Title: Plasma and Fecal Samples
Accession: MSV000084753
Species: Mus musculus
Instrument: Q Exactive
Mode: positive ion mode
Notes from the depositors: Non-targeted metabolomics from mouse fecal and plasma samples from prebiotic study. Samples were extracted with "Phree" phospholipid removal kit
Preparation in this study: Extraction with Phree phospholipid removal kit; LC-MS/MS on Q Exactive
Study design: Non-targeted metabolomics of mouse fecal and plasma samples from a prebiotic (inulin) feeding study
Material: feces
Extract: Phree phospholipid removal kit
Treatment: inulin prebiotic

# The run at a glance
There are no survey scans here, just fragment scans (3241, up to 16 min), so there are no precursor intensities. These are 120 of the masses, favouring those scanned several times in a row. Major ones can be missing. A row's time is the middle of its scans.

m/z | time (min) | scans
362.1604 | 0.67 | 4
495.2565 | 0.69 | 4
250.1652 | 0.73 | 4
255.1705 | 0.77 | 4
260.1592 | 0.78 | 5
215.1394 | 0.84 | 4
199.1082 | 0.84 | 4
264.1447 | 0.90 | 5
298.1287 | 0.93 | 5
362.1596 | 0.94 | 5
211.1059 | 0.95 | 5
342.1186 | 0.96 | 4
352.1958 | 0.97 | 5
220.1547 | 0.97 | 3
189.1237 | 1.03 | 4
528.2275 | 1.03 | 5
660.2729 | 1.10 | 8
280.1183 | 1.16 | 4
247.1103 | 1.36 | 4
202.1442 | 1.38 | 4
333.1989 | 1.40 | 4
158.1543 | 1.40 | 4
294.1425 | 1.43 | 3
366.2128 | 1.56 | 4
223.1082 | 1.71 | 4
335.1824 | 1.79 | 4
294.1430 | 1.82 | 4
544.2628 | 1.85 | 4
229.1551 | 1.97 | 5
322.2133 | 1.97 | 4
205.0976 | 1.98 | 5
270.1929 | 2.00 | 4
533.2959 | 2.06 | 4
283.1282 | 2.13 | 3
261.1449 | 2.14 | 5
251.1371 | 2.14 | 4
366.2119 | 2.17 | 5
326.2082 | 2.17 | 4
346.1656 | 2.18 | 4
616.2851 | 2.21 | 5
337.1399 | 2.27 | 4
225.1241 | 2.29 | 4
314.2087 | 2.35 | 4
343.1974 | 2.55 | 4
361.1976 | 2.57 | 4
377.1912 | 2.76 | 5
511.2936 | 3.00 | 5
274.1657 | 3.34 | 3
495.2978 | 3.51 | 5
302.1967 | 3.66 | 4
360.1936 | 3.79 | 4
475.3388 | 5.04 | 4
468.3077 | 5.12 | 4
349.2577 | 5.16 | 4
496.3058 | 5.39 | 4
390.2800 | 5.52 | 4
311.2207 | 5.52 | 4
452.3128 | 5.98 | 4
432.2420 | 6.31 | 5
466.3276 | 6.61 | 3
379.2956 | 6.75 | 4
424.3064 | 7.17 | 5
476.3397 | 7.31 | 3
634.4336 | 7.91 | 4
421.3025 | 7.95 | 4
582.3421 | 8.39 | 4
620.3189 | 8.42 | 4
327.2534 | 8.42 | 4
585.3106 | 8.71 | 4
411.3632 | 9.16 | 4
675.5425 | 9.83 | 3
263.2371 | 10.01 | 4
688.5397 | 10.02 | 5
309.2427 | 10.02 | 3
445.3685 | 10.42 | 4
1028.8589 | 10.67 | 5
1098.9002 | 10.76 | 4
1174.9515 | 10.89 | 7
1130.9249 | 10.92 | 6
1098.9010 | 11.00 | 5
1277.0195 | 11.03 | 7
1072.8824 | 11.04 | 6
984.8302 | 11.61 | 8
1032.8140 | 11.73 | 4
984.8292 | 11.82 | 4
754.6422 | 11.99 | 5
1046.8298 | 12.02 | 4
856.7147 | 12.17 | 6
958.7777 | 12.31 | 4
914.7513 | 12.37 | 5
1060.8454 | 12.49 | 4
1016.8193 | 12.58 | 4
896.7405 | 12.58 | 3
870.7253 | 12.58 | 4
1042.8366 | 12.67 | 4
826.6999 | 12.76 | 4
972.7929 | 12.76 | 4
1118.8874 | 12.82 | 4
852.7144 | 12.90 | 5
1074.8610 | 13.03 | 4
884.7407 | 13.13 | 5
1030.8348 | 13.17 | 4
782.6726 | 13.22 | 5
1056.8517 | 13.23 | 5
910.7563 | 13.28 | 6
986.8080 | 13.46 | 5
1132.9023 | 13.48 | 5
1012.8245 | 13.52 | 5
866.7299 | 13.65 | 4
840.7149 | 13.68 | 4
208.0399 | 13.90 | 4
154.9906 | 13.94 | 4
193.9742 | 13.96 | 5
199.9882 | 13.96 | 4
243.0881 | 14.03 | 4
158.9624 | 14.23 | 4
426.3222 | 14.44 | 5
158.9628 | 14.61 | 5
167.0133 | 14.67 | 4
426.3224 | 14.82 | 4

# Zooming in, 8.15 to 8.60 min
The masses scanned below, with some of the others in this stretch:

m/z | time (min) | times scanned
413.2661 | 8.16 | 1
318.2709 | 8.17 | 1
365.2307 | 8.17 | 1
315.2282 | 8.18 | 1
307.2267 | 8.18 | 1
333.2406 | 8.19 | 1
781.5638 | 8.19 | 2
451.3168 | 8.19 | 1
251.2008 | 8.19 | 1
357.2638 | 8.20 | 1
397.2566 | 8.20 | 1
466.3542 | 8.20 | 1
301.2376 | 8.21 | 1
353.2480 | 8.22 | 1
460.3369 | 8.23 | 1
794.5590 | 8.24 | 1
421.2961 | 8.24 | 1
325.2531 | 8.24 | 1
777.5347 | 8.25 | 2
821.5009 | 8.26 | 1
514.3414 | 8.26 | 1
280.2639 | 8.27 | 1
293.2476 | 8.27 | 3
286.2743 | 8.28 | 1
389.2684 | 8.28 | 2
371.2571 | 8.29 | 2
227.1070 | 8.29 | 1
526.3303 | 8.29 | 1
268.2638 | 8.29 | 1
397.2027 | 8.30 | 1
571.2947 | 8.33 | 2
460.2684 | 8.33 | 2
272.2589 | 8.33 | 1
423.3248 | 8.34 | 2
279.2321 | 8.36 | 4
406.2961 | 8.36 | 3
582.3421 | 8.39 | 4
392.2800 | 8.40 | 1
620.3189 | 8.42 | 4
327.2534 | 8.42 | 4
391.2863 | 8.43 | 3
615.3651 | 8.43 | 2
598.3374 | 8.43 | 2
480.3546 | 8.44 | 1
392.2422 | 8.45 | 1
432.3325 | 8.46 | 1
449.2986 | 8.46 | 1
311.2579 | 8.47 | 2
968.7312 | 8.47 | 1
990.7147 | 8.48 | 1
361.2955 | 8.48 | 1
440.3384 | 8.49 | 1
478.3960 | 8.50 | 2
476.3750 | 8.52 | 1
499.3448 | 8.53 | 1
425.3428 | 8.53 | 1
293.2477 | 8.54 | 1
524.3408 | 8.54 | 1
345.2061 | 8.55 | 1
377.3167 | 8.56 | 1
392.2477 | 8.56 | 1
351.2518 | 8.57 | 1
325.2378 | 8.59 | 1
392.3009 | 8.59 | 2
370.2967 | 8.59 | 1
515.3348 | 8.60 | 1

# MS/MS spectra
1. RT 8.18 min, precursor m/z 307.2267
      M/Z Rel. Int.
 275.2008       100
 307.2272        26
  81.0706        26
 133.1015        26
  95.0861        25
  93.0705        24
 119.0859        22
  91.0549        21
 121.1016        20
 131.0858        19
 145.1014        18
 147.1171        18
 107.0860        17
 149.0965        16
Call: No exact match. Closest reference: FA 18:2;O3 ([M+H-2H2O]+ 293.2111), shifted by +14.0157 (+CH2). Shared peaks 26, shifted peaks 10. Ion formula C19H31O3+. Most simply one more CH2 (methylated form or homolog), position undetermined. The scaffold is a hypothesis.
Annotated peaks:
  81.0706 C6H9+
  91.0549 C7H7+
  93.0705 C7H9+
  95.0861 C7H11+
  107.0860 C8H11+
  119.0859 C9H11+ loss of C10H20O3
  121.1016 C9H13+ loss of C10H18O3
  131.0858 C10H11+ loss of C9H20O3
  133.1015 C10H13+ loss of C9H18O3
  145.1014 C11H13+ loss of C8H18O3
  147.1171 C11H15+ loss of C8H16O3
  149.0965 C10H13O+ loss of C9H18O2
  275.2008 C18H27O2+ loss of CH4O
  307.2272 C19H31O3+ precursor

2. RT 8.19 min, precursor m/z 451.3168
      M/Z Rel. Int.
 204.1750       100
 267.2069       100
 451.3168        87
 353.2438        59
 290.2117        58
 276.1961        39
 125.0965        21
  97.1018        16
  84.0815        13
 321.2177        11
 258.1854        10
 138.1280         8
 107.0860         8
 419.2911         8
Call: Likely formula C25H42N2O5 ([M+H]+, ion C25H43N2O5+). Confidence 0.74.
Annotated peaks:
  84.0815 C5H10N+
  97.1018 C7H13+
  107.0860 C8H11+
  125.0965 C8H13O+
  138.1280 C9H16N+
  204.1750 C14H22N+
  258.1854 C17H24NO+ loss of C8H19NO4
  267.2069 C15H27N2O2+ loss of C10H16O3
  276.1961 C17H26NO2+ loss of C8H17NO3
  290.2117 C18H28NO2+ loss of C7H15NO3
  321.2177 C18H29N2O3+ loss of C7H14O2
  353.2438 C19H33N2O4+ loss of C6H10O
  419.2911 C24H39N2O4+ loss of CH4O
  451.3168 C25H43N2O5+ precursor

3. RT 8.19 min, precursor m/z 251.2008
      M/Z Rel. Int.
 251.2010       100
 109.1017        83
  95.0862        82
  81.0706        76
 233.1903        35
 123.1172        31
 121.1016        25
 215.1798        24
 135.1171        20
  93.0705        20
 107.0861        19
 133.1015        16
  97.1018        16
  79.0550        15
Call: The ion is C16H27O2+. Confidence 1.00.
Annotated peaks:
  79.0550 C6H7+ loss of C10H20O2
  81.0706 C6H9+ loss of C10H18O2
  93.0705 C7H9+ loss of C9H18O2
  95.0862 C7H11+ loss of C9H16O2
  97.1018 C7H13+ loss of C9H14O2
  107.0861 C8H11+ loss of C8H16O2
  109.1017 C8H13+ loss of C8H14O2
  121.1016 C9H13+ loss of C7H14O2
  123.1172 C9H15+ loss of C7H12O2
  133.1015 C10H13+ loss of C6H14O2
  135.1171 C10H15+ loss of C6H12O2
  215.1798 C16H23+ loss of 2 H2O
  233.1903 C16H25O+ loss of H2O
  251.2010 C16H27O2+ precursor

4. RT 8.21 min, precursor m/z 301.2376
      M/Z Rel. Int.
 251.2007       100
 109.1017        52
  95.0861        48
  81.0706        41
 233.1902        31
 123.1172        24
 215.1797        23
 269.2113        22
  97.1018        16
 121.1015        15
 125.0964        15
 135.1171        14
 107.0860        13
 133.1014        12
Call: The ion is C17H33O4+. Confidence 1.00. Likely class: Fatty Acyls.
Annotated peaks:
  81.0706 C6H9+
  95.0861 C7H11+
  97.1018 C7H13+
  107.0860 C8H11+
  109.1017 C8H13+ loss of C9H20O4
  121.1015 C9H13+
  123.1172 C9H15+ loss of C8H18O4
  125.0964 C8H13O+ loss of C9H20O3
  133.1014 C10H13+
  135.1171 C10H15+
  215.1797 C16H23+
  233.1902 C16H25O+
  251.2007 C16H27O2+
  269.2113 C16H29O3+ loss of CH4O

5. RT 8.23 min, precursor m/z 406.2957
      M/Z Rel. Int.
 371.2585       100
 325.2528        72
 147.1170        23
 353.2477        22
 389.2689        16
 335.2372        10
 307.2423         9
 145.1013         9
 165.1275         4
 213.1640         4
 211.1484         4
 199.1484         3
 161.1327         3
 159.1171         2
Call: The ion is C24H40NO4+. Confidence 1.00. Likely class: Steroids and steroid derivatives.
Annotated peaks:
  145.1013 C11H13+
  147.1170 C11H15+
  165.1275 C11H17O+
  307.2423 C23H31+
  325.2528 C23H33O+
  335.2372 C24H31O+
  353.2477 C24H33O2+ loss of 2 H2O + NH3
  371.2585 C24H35O3+ loss of H2O + NH3
  389.2689 C24H37O4+ loss of NH3

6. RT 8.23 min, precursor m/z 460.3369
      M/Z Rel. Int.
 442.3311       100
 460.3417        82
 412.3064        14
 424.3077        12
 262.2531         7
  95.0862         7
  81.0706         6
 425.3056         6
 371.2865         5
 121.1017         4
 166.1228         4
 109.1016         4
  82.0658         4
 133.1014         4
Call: Low-mass fragments fit 95.0862 C7H11+, 81.0706 C6H9+.

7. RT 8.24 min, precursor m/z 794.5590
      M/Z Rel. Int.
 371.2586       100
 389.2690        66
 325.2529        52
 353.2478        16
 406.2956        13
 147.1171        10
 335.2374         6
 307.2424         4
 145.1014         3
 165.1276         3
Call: [2M+NH4]+ of C24H36O4; best candidate, uncertain: 3,12-Diketocholanic acid, CC(CCC(=O)O)C1CCC2C3CCC4CC(=O)CCC4(C)C3CC(=O)C12C. Confidence 0.65. Likely class: Steroids and steroid derivatives. This ion alone may not settle the call.
Annotated peaks:
  147.1171 C11H15+
  307.2424 C23H31+
  325.2529 C23H33O+
  335.2374 C24H31O+
  353.2478 C24H33O2+
  371.2586 C24H35O3+
  389.2690 C24H37O4+
  406.2956 C24H40NO4+

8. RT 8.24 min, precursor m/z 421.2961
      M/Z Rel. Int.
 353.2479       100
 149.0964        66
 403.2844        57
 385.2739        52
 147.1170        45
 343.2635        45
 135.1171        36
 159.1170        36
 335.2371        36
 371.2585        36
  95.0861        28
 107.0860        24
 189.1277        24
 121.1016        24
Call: Ion C25H41O5+; neutral C25H40O5, RDBE 6; structure open.
Annotated peaks:
  95.0861 C7H11+
  107.0860 C8H11+
  121.1016 C9H13+
  135.1171 C10H15+
  147.1170 C11H15+
  149.0964 C10H13O+
  159.1170 C12H15+
  189.1277 C13H17O+
  335.2371 C24H31O+
  343.2635 C23H35O2+ loss of C2H6O3
  353.2479 C24H33O2+
  371.2585 C24H35O3+
  385.2739 C25H37O3+ loss of 2 H2O
  403.2844 C25H39O4+ loss of H2O

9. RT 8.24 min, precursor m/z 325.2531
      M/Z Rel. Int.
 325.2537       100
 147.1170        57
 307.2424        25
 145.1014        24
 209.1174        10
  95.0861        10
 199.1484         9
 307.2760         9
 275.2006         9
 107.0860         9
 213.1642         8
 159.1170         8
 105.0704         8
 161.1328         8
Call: The ion is C23H33O+. Confidence 0.99.
Annotated peaks:
  95.0861 C7H11+
  105.0704 C8H9+
  107.0860 C8H11+
  145.1014 C11H13+ loss of C12H20O
  147.1170 C11H15+ loss of C12H18O
  159.1170 C12H15+ loss of C11H18O
  161.1328 C12H17+ loss of C11H16O
  199.1484 C15H19+ loss of C8H14O
  213.1642 C16H21+ loss of C7H12O
  307.2424 C23H31+ loss of H2O
  325.2537 C23H33O+ precursor

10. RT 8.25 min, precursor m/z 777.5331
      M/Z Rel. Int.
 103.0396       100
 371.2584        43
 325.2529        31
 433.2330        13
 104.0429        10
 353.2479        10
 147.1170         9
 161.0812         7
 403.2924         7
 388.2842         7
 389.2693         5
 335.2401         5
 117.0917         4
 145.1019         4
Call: Elutes with scan 7, and the two masses fit one molecule, C24H36O4, as [2M+NH4]+ there and [2M+H]+ here. So this ion is probably C48H73O8+.
Annotated peaks:
  103.0396 C4H7O3+
  117.0917 C6H13O2+
  147.1170 C11H15+
  161.0812 C7H13O4+
  325.2529 C23H33O+
  353.2479 C24H33O2+
  371.2584 C24H35O3+
  389.2693 C24H37O4+

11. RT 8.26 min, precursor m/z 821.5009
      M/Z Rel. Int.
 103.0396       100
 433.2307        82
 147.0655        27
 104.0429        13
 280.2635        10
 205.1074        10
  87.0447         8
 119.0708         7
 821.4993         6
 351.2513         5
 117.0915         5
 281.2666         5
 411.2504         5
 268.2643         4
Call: Low-mass fragments fit 119.0708 C5H11O3+, 103.0396 C4H7O3+, 87.0447 C4H7O2+.

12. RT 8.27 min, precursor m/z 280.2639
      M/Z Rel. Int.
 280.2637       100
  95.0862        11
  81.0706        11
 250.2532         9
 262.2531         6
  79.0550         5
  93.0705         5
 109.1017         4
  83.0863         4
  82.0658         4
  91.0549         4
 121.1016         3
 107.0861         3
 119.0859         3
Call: The ion is C18H34NO+. Confidence 0.98.
Annotated peaks:
  79.0550 C6H7+
  81.0706 C6H9+ loss of C12H25NO
  82.0658 C5H8N+ loss of C13H26O
  83.0863 C6H11+ loss of C12H23NO
  91.0549 C7H7+
  93.0705 C7H9+ loss of C11H25NO
  95.0862 C7H11+ loss of C11H23NO
  107.0861 C8H11+ loss of C10H23NO
  109.1017 C8H13+ loss of C10H21NO
  119.0859 C9H11+
  121.1016 C9H13+ loss of C9H21NO
  250.2532 C17H32N+ loss of CH2O
  262.2531 C18H32N+ loss of H2O
  280.2637 C18H34NO+ precursor

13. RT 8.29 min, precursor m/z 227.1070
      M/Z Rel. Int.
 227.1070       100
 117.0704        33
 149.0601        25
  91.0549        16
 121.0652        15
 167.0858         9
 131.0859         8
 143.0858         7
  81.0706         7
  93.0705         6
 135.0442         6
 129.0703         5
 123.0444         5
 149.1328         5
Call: The ion is C15H15O2+. Confidence 1.00.
Annotated peaks:
  81.0706 C6H9+ loss of C9H6O2
  91.0549 C7H7+ loss of C8H8O2
  93.0705 C7H9+ loss of C8H6O2
  117.0704 C9H9+ loss of C6H6O2
  121.0652 C8H9O+ loss of C7H6O
  123.0444 C7H7O2+ loss of C8H8
  129.0703 C10H9+ loss of C5H6O2
  131.0859 C10H11+ loss of C5H4O2
  135.0442 C8H7O2+ loss of C7H8
  143.0858 C11H11+ loss of C4H4O2
  149.0601 C9H9O2+ loss of C6H6
  167.0858 C13H11+ loss of C2H4O2
  227.1070 C15H15O2+ precursor

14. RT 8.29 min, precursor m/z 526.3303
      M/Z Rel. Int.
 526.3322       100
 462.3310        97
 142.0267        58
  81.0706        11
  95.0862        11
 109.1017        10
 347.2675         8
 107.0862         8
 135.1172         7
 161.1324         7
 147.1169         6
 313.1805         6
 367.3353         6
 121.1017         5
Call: Low-mass fragments fit 161.1324 C12H17+, 147.1169 C11H15+, 135.1172 C10H15+, 121.1017 C9H13+, 109.1017 C8H13+, 107.0862 C8H11+, 95.0862 C7H11+, 81.0706 C6H9+.

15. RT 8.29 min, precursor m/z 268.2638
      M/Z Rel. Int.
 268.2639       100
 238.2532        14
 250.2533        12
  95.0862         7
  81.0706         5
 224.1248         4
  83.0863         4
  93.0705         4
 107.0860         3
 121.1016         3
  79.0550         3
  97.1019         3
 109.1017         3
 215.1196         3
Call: The ion is C17H34NO+. Confidence 1.00.
Annotated peaks:
  79.0550 C6H7+
  81.0706 C6H9+ loss of C11H25NO
  83.0863 C6H11+ loss of C11H23NO
  93.0705 C7H9+
  95.0862 C7H11+ loss of C10H23NO
  97.1019 C7H13+ loss of C10H21NO
  107.0860 C8H11+
  109.1017 C8H13+ loss of C9H21NO
  121.1016 C9H13+
  238.2532 C16H32N+ loss of CH2O
  250.2533 C17H32N+ loss of H2O
  268.2639 C17H34NO+ precursor

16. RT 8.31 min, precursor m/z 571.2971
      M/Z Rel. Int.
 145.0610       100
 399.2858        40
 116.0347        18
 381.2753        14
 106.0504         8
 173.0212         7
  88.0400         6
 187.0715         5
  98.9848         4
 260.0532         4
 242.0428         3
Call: Ion formula probably C24H48N2O11P+. Confidence 0.66. Likely class: Carboxylic acids and derivatives.
Annotated peaks:
  88.0400 C3H6NO2+
  98.9848 H4O4P+
  106.0504 C3H8NO3+
  116.0347 C4H6NO3+
  145.0610 C5H9N2O3+
  173.0212 C3H10O6P+
  187.0715 C7H11N2O4+
  381.2753 C21H37N2O4+
  399.2858 C21H39N2O5+ loss of C3H9O6P

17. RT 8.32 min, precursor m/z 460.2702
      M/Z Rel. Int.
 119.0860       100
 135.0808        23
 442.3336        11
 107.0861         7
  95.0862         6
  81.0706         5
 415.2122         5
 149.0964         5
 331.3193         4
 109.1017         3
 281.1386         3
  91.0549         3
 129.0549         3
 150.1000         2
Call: Tentative formulas, best first: C26H38NO6+ 0.71. If C26H38NO6+: fragments: 415.2122 C24H31O6+, 149.0964 C10H13O+, 135.0808 C9H11O+, 119.0860 C9H11+, 107.0861 C8H11+, 95.0862 C7H11+, 81.0706 C6H9+. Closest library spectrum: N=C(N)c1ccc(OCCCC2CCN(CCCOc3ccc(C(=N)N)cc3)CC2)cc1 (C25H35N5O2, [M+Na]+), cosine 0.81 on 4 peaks; too weak to name it.

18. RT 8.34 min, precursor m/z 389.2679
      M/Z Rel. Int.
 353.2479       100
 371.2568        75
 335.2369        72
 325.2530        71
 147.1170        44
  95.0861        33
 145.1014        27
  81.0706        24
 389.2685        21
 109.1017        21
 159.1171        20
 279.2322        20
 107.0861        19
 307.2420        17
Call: Tentatively 3,12-Diketocholanic acid, CC(CCC(=O)O)C1CCC2C3CCC4CC(=O)CCC4(C)C3CC(=O)C12C or a related isomer (C24H36O4, [M+H]+). Confidence 0.51. Likely class: Steroids and steroid derivatives.
Annotated peaks:
  81.0706 C6H9+
  95.0861 C7H11+
  107.0861 C8H11+
  109.1017 C8H13+
  145.1014 C11H13+
  147.1170 C11H15+
  159.1171 C12H15+
  279.2322 C18H31O2+ loss of C6H6O2
  307.2420 C23H31+
  325.2530 C23H33O+ loss of CH2O2 + H2O
  335.2369 C24H31O+ loss of 3 H2O
  353.2479 C24H33O2+ loss of 2 H2O
  389.2685 C24H37O4+ precursor
Possible structures for C24H36O4 [M+H]+ (probability):
  3,12-Diketocholanic acid, CC(CCC(=O)O)C1CCC2C3CCC4CC(=O)CCC4(C)C3CC(=O)C12C (41%)
  3,6-Diketocholanic acid, CC(CCC(=O)O)C1CCC2C3CC(=O)C4CC(=O)CCC4(C)C3CCC12C (10%)
  3,11-Dioxo-5beta-cholan-24-oic Acid, CC(CCC(=O)O)C1CCC2C3CCC4CC(=O)CCC4(C)C3C(=O)CC12C (6%)
  3,7-Diketocholanic acid, CC(CCC(=O)O)C1CCC2C3C(=O)CC4CC(=O)CCC4(C)C3CCC12C (5%)
  CC(CCC(=O)O)C1CCC2C3CCC4CC(=O)C(=O)CC4(C)C3CCC12C (5%)
  not listed (33%)

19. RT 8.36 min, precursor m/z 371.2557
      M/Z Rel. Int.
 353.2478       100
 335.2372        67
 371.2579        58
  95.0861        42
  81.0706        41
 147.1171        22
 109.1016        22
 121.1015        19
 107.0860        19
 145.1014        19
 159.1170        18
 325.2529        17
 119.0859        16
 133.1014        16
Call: Low-mass fragments fit 159.1170 C12H15+, 147.1171 C11H15+, 145.1014 C11H13+, 133.1014 C10H13+, 121.1015 C9H13+, 119.0859 C9H11+, 109.1016 C8H13+, 107.0860 C8H11+, 95.0861 C7H11+, 81.0706 C6H9+.

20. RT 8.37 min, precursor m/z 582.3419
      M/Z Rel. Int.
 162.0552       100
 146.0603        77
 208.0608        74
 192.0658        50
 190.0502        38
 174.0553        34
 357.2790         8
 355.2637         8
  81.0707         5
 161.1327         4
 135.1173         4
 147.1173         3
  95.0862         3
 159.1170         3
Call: Likely formula C34H47NO7 ([M+H]+, ion C34H48NO7+). Confidence 0.86. Likely class: Steroids and steroid derivatives. This scan alone may not settle the call.
Annotated peaks:
  81.0707 C6H9+
  146.0603 C9H8NO+
  161.1327 C12H17+
  162.0552 C9H8NO2+
  174.0553 C10H8NO2+
  190.0502 C10H8NO3+
  192.0658 C10H10NO3+
  208.0608 C10H10NO4+
  355.2637 C24H35O2+
  357.2790 C24H37O2+
Possible structures for C34H47NO7 [M+H]+ (probability):
  CC(CCC(=O)O)C1CCC2C3C(O)CC4CC(OC(=O)CC5C(=O)Nc6ccccc65)CCC4(C)C3CC(O)C12C (in silico) (13%)
  not listed (87%)

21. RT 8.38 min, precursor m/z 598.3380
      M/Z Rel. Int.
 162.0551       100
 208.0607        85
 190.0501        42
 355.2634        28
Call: Tentative formulas, best first: C34H48NO8+ 0.81; C27H53NO11P+ 0.09. If C34H48NO8+: assigned product ions: 355.2634 C24H35O2+, 208.0607 C10H10NO4+, 190.0501 C10H8NO3+, 162.0551 C9H8NO2+. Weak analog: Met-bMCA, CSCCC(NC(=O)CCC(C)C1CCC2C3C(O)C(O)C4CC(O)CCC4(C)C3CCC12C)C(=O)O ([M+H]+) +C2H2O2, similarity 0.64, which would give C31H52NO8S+.

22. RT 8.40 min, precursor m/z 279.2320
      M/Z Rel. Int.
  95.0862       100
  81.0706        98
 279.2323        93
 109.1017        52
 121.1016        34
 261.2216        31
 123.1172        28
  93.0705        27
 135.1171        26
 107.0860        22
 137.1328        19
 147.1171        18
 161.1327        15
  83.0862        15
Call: The ion is C18H31O2+. Confidence 1.00. Likely class: Fatty Acyls.
Annotated peaks:
  81.0706 C6H9+ loss of C12H22O2
  83.0862 C6H11+ loss of C12H20O2
  93.0705 C7H9+ loss of C11H22O2
  95.0862 C7H11+ loss of C11H20O2
  107.0860 C8H11+ loss of C10H20O2
  109.1017 C8H13+ loss of C10H18O2
  121.1016 C9H13+ loss of C9H18O2
  123.1172 C9H15+ loss of C9H16O2
  135.1171 C10H15+ loss of C8H16O2
  137.1328 C10H17+ loss of C8H14O2
  147.1171 C11H15+ loss of C7H16O2
  161.1327 C12H17+ loss of C6H14O2
  261.2216 C18H29O+ loss of H2O
  279.2323 C18H31O2+ precursor

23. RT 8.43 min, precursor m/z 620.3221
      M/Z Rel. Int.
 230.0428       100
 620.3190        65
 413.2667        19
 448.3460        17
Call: Tentative formulas, best first: C29H51NO11P+ 0.17.

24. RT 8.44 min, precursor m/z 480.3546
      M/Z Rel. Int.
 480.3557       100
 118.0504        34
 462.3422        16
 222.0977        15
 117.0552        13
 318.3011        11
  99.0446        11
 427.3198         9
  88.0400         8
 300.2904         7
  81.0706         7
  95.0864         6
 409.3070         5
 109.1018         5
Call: Ion formula probably C24H50NO8+. Confidence 0.50.
Annotated peaks:
  81.0706 C6H9+
  88.0400 C3H6NO2+
  95.0864 C7H11+
  99.0446 C5H7O2+
  109.1018 C8H13+
  117.0552 C5H9O3+
  118.0504 C4H8NO3+
  222.0977 C8H16NO6+
  300.2904 C18H38NO2+ loss of C6H12O6
  318.3011 C18H40NO3+ loss of C6H10O5
  462.3422 C24H48NO7+ loss of H2O
  480.3557 C24H50NO8+ precursor

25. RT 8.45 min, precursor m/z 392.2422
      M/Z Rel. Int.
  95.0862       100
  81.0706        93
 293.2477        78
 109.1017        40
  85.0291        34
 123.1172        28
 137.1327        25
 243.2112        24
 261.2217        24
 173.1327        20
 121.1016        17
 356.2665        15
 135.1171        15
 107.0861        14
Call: Mass differences fit HCl to 356.2665. Low-mass fragments fit 173.1327 C13H17+, 137.1327 C10H17+, 135.1171 C10H15+, 123.1172 C9H15+, 121.1016 C9H13+, 109.1017 C8H13+, 107.0861 C8H11+, 95.0862 C7H11+, 85.0291 C4H5O2+, 81.0706 C6H9+. Tentative formulas, best first: C22H34NO5+ 0.41.

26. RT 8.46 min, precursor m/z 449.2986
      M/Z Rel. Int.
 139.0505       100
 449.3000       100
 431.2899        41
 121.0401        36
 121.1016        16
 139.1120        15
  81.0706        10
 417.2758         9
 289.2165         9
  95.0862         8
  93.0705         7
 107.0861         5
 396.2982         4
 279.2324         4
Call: Mass differences fit H2O to 431.2899. Low-mass fragments fit 139.1120 C9H15O+, 139.0505 C6H7N2O2+, 121.1016 C9H13+, 95.0862 C7H11+, 93.0705 C7H9+, 81.0706 C6H9+. Tentative formulas, best first: C23H42N2NaO5+ 0.17.

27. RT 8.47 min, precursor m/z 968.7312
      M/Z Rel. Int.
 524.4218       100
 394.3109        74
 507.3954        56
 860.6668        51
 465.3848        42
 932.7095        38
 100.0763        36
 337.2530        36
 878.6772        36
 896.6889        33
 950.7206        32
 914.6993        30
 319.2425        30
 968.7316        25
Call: Mass differences fit H2O to 950.7206, 2 H2O to 932.7095, 3 H2O to 914.6993. Low-mass fragments fit 100.0763 C5H10NO+.

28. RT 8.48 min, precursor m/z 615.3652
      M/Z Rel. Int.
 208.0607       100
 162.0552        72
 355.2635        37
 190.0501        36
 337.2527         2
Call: Ion formula probably C34H51N2O8+. Confidence 0.65. Likely class: Steroids and steroid derivatives.
Annotated peaks:
  162.0552 C9H8NO2+
  190.0501 C10H8NO3+
  208.0607 C10H10NO4+
  355.2635 C24H35O2+

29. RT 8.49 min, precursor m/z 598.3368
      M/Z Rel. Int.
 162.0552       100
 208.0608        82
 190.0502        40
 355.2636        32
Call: Tentative formulas, best first: C34H48NO8+ 0.49; C27H53NO11P+ 0.14.

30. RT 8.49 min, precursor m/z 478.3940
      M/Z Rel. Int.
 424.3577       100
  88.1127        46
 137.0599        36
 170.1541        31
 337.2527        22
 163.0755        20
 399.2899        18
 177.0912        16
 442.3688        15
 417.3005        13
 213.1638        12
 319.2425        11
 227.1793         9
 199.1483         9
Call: Low-mass fragments fit 88.1127 C5H14N+.

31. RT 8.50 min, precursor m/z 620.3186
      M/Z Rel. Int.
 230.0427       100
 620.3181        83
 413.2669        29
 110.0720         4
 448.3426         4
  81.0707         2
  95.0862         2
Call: Tentative formulas, best first: C29H51NO11P+ 0.15; C31H46N3O10+ 0.08.

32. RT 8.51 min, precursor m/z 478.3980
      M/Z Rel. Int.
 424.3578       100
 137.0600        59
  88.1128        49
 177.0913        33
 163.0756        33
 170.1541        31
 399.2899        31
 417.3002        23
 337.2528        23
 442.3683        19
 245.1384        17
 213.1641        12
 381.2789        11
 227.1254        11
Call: Low-mass fragments fit 88.1128 C5H14N+.

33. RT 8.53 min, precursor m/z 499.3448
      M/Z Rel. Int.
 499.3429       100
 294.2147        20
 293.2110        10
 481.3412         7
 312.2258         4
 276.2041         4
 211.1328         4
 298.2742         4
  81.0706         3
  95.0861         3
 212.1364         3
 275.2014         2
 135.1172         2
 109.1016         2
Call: Low-mass fragments fit 135.1172 C10H15+, 109.1016 C8H13+, 95.0861 C7H11+, 81.0706 C6H9+.

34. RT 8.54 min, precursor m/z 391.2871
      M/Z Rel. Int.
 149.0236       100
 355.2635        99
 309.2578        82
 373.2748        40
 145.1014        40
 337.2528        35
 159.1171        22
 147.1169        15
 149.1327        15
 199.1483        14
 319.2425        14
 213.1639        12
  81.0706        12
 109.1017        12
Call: [M+H]+ of C24H38O4; probably 12-Ketolithocholic acid, CC(CCC(=O)O)C1CCC2C3CCC4CC(O)CCC4(C)C3CC(=O)C12C or a near isomer. Confidence 0.76. Likely class: Steroids and steroid derivatives.
Annotated peaks:
  81.0706 C6H9+
  109.1017 C8H13+
  145.1014 C11H13+
  147.1169 C11H15+
  149.0236 C8H5O3+
  149.1327 C11H17+
  159.1171 C12H15+
  199.1483 C15H19+ loss of C9H20O4
  213.1639 C16H21+ loss of C8H18O4
  309.2578 C23H33+
  319.2425 C24H31+
  337.2528 C24H33O+ loss of 3 H2O
  355.2635 C24H35O2+ loss of 2 H2O
  373.2748 C24H37O3+ loss of H2O
Possible structures for C24H38O4 [M+H]+ (probability):
  12-Ketolithocholic acid, CC(CCC(=O)O)C1CCC2C3CCC4CC(O)CCC4(C)C3CC(=O)C12C (20%)
  3beta-Hydroxy-11-oxo-5beta-cholan-24-oic Acid, CC(CCC(=O)O)C1CCC2C3CCC4CC(O)CCC4(C)C3C(=O)CC12C (12%)
  3alpha,7beta-Dihydroxy-5beta-chol-22-en-24-oic Acid, CC(C=CC(=O)O)C1CCC2C3C(O)CC4CC(O)CCC4(C)C3CCC12C (6%)
  7beta-Hydroxy-12-oxo-5beta-cholan-24-oic Acid, CC(CCC(=O)O)C1CCC2C3C(O)CC4CCCCC4(C)C3CC(=O)C12C (5%)
  not listed (57%)

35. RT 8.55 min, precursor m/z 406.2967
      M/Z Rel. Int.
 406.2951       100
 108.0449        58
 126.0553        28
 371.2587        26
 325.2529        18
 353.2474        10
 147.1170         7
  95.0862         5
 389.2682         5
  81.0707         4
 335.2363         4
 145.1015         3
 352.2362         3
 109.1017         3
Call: Ion formula probably C24H40NO4+. This scan alone may not settle the call. Confidence 0.84.
Annotated peaks:
  81.0707 C6H9+
  95.0862 C7H11+
  108.0449 C6H6NO+
  109.1017 C8H13+
  126.0553 C6H8NO2+
  145.1015 C11H13+
  147.1170 C11H15+
  325.2529 C23H33O+
  335.2363 C24H31O+
  353.2474 C24H33O2+ loss of 2 H2O + NH3
  371.2587 C24H35O3+ loss of H2O + NH3
  389.2682 C24H37O4+ loss of NH3
  406.2951 C24H40NO4+ precursor

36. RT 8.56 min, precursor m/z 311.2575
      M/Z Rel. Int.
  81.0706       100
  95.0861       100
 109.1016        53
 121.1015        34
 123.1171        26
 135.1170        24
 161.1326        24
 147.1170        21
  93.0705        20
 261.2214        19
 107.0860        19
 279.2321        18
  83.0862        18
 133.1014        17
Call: The ion is C19H35O3+. Confidence 1.00.
Annotated peaks:
  81.0706 C6H9+
  83.0862 C6H11+
  93.0705 C7H9+
  95.0861 C7H11+
  107.0860 C8H11+
  109.1016 C8H13+
  121.1015 C9H13+ loss of C10H22O3
  123.1171 C9H15+ loss of C10H20O3
  133.1014 C10H13+
  135.1170 C10H15+ loss of C9H20O3
  147.1170 C11H15+
  161.1326 C12H17+
  261.2214 C18H29O+
  279.2321 C18H31O2+ loss of CH4O

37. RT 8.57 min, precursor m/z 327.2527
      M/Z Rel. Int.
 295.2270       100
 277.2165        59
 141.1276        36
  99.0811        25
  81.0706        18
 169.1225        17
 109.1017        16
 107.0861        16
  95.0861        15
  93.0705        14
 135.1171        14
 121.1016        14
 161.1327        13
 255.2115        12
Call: Likely formula C19H34O4 ([M+H]+, ion C19H35O4+). Confidence 0.96. Likely class: Fatty Acyls.
Annotated peaks:
  81.0706 C6H9+
  93.0705 C7H9+
  95.0861 C7H11+
  99.0811 C6H11O+
  107.0861 C8H11+
  109.1017 C8H13+
  121.1016 C9H13+
  135.1171 C10H15+ loss of C9H20O4
  141.1276 C9H17O+ loss of C10H18O3
  161.1327 C12H17+
  169.1225 C10H17O2+ loss of C9H18O2
  255.2115 C19H27+
  277.2165 C18H29O2+
  295.2270 C18H31O3+ loss of CH4O
Possible structures for C19H34O4 [M+H]+ (probability):
  CCCCCC(=O)CCCC(=O)CCCCCCCC(=O)OC (in silico) (12%)
  not listed (88%)

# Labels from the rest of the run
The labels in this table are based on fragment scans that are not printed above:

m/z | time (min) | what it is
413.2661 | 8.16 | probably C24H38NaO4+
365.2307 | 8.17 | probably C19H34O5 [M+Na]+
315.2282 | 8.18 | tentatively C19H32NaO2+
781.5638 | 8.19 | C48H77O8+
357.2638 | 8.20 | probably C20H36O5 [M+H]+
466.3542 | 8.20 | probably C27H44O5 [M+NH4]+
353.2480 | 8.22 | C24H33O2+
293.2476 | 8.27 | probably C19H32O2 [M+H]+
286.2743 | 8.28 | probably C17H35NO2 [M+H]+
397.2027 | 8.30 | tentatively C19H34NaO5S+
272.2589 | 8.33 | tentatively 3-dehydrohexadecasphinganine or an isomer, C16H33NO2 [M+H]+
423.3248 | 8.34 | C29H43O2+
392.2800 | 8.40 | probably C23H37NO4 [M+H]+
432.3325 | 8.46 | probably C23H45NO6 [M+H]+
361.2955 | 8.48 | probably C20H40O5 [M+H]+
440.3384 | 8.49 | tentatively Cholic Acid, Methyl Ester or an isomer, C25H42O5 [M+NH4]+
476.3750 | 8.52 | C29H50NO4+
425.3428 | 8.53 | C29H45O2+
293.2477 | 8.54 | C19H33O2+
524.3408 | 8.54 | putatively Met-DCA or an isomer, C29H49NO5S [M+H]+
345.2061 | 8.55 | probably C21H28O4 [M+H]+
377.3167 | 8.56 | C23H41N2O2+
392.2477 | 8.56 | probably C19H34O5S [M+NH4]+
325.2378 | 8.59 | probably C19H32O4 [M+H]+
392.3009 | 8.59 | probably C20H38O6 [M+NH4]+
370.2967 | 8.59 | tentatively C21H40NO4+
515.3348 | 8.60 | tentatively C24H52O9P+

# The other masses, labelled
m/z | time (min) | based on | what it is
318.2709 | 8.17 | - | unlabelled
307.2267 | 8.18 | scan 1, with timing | probably [M+H-2H2O]+ of the molecule that gives 365.2307 (C19H34O5)
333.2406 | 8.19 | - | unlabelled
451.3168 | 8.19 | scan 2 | probably C25H42N2O5 [M+H]+
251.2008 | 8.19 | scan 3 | C16H27O2+
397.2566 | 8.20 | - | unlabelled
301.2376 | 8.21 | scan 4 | C17H33O4+
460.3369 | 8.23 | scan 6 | unlabelled
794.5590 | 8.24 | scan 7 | tentatively 3,12-Diketocholanic acid, C24H36O4 [2M+NH4]+
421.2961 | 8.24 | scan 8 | C25H41O5+
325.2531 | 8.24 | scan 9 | C23H33O+
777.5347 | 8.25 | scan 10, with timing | probably [2M+H]+ of the molecule that gives 794.5590 (tentatively 3,12-Diketocholanic acid)
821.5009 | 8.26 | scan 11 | unlabelled
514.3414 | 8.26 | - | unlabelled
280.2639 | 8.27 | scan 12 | C18H34NO+
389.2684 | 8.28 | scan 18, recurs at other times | tentatively 3,12-Diketocholanic acid or an isomer, C24H36O4 [M+H]+ (perhaps background, or a peak's tail)
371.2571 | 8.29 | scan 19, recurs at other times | unlabelled (perhaps background, or a peak's tail)
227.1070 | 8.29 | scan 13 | C15H15O2+
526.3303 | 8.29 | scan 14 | unlabelled
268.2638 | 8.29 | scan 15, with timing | probably [M+H-H2O]+ of the molecule that gives 286.2743 (C17H35NO2)
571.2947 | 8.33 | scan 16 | tentatively C24H48N2O11P+
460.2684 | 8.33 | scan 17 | unlabelled
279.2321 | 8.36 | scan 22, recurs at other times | C18H31O2+ (perhaps background, or a peak's tail)
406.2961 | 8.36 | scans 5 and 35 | C24H40NO4+
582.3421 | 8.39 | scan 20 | probably C34H47NO7 [M+H]+
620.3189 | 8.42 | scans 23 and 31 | unlabelled
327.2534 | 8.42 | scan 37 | probably C19H34O4 [M+H]+
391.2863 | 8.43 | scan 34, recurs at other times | likely 12-Ketolithocholic acid or an isomer, C24H38O4 [M+H]+ (perhaps background, or a peak's tail)
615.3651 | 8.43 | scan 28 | tentatively C34H51N2O8+
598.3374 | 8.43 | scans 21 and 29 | unlabelled
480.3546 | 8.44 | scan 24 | tentatively C24H50NO8+
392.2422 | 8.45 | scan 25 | unlabelled
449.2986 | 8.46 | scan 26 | unlabelled
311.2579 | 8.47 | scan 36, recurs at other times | C19H35O3+ (perhaps background, or a peak's tail)
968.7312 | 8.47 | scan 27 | unlabelled
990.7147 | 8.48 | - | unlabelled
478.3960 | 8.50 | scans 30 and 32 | unlabelled
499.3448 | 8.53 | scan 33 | unlabelled
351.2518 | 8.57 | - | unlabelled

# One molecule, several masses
- At 8.17 min, 2 masses probably come from one molecule, C19H34O5: 365.2307 [M+Na]+ and 307.2267 [M+H-2H2O]+.
- At 8.24 min, 2 masses probably come from one molecule, tentatively 3,12-Diketocholanic acid (C24H36O4): 794.5590 [2M+NH4]+ and 777.5347 [2M+H]+.
- At 8.28 min, 2 masses probably come from one molecule, C17H35NO2: 286.2743 [M+H]+ and 268.2638 [M+H-H2O]+.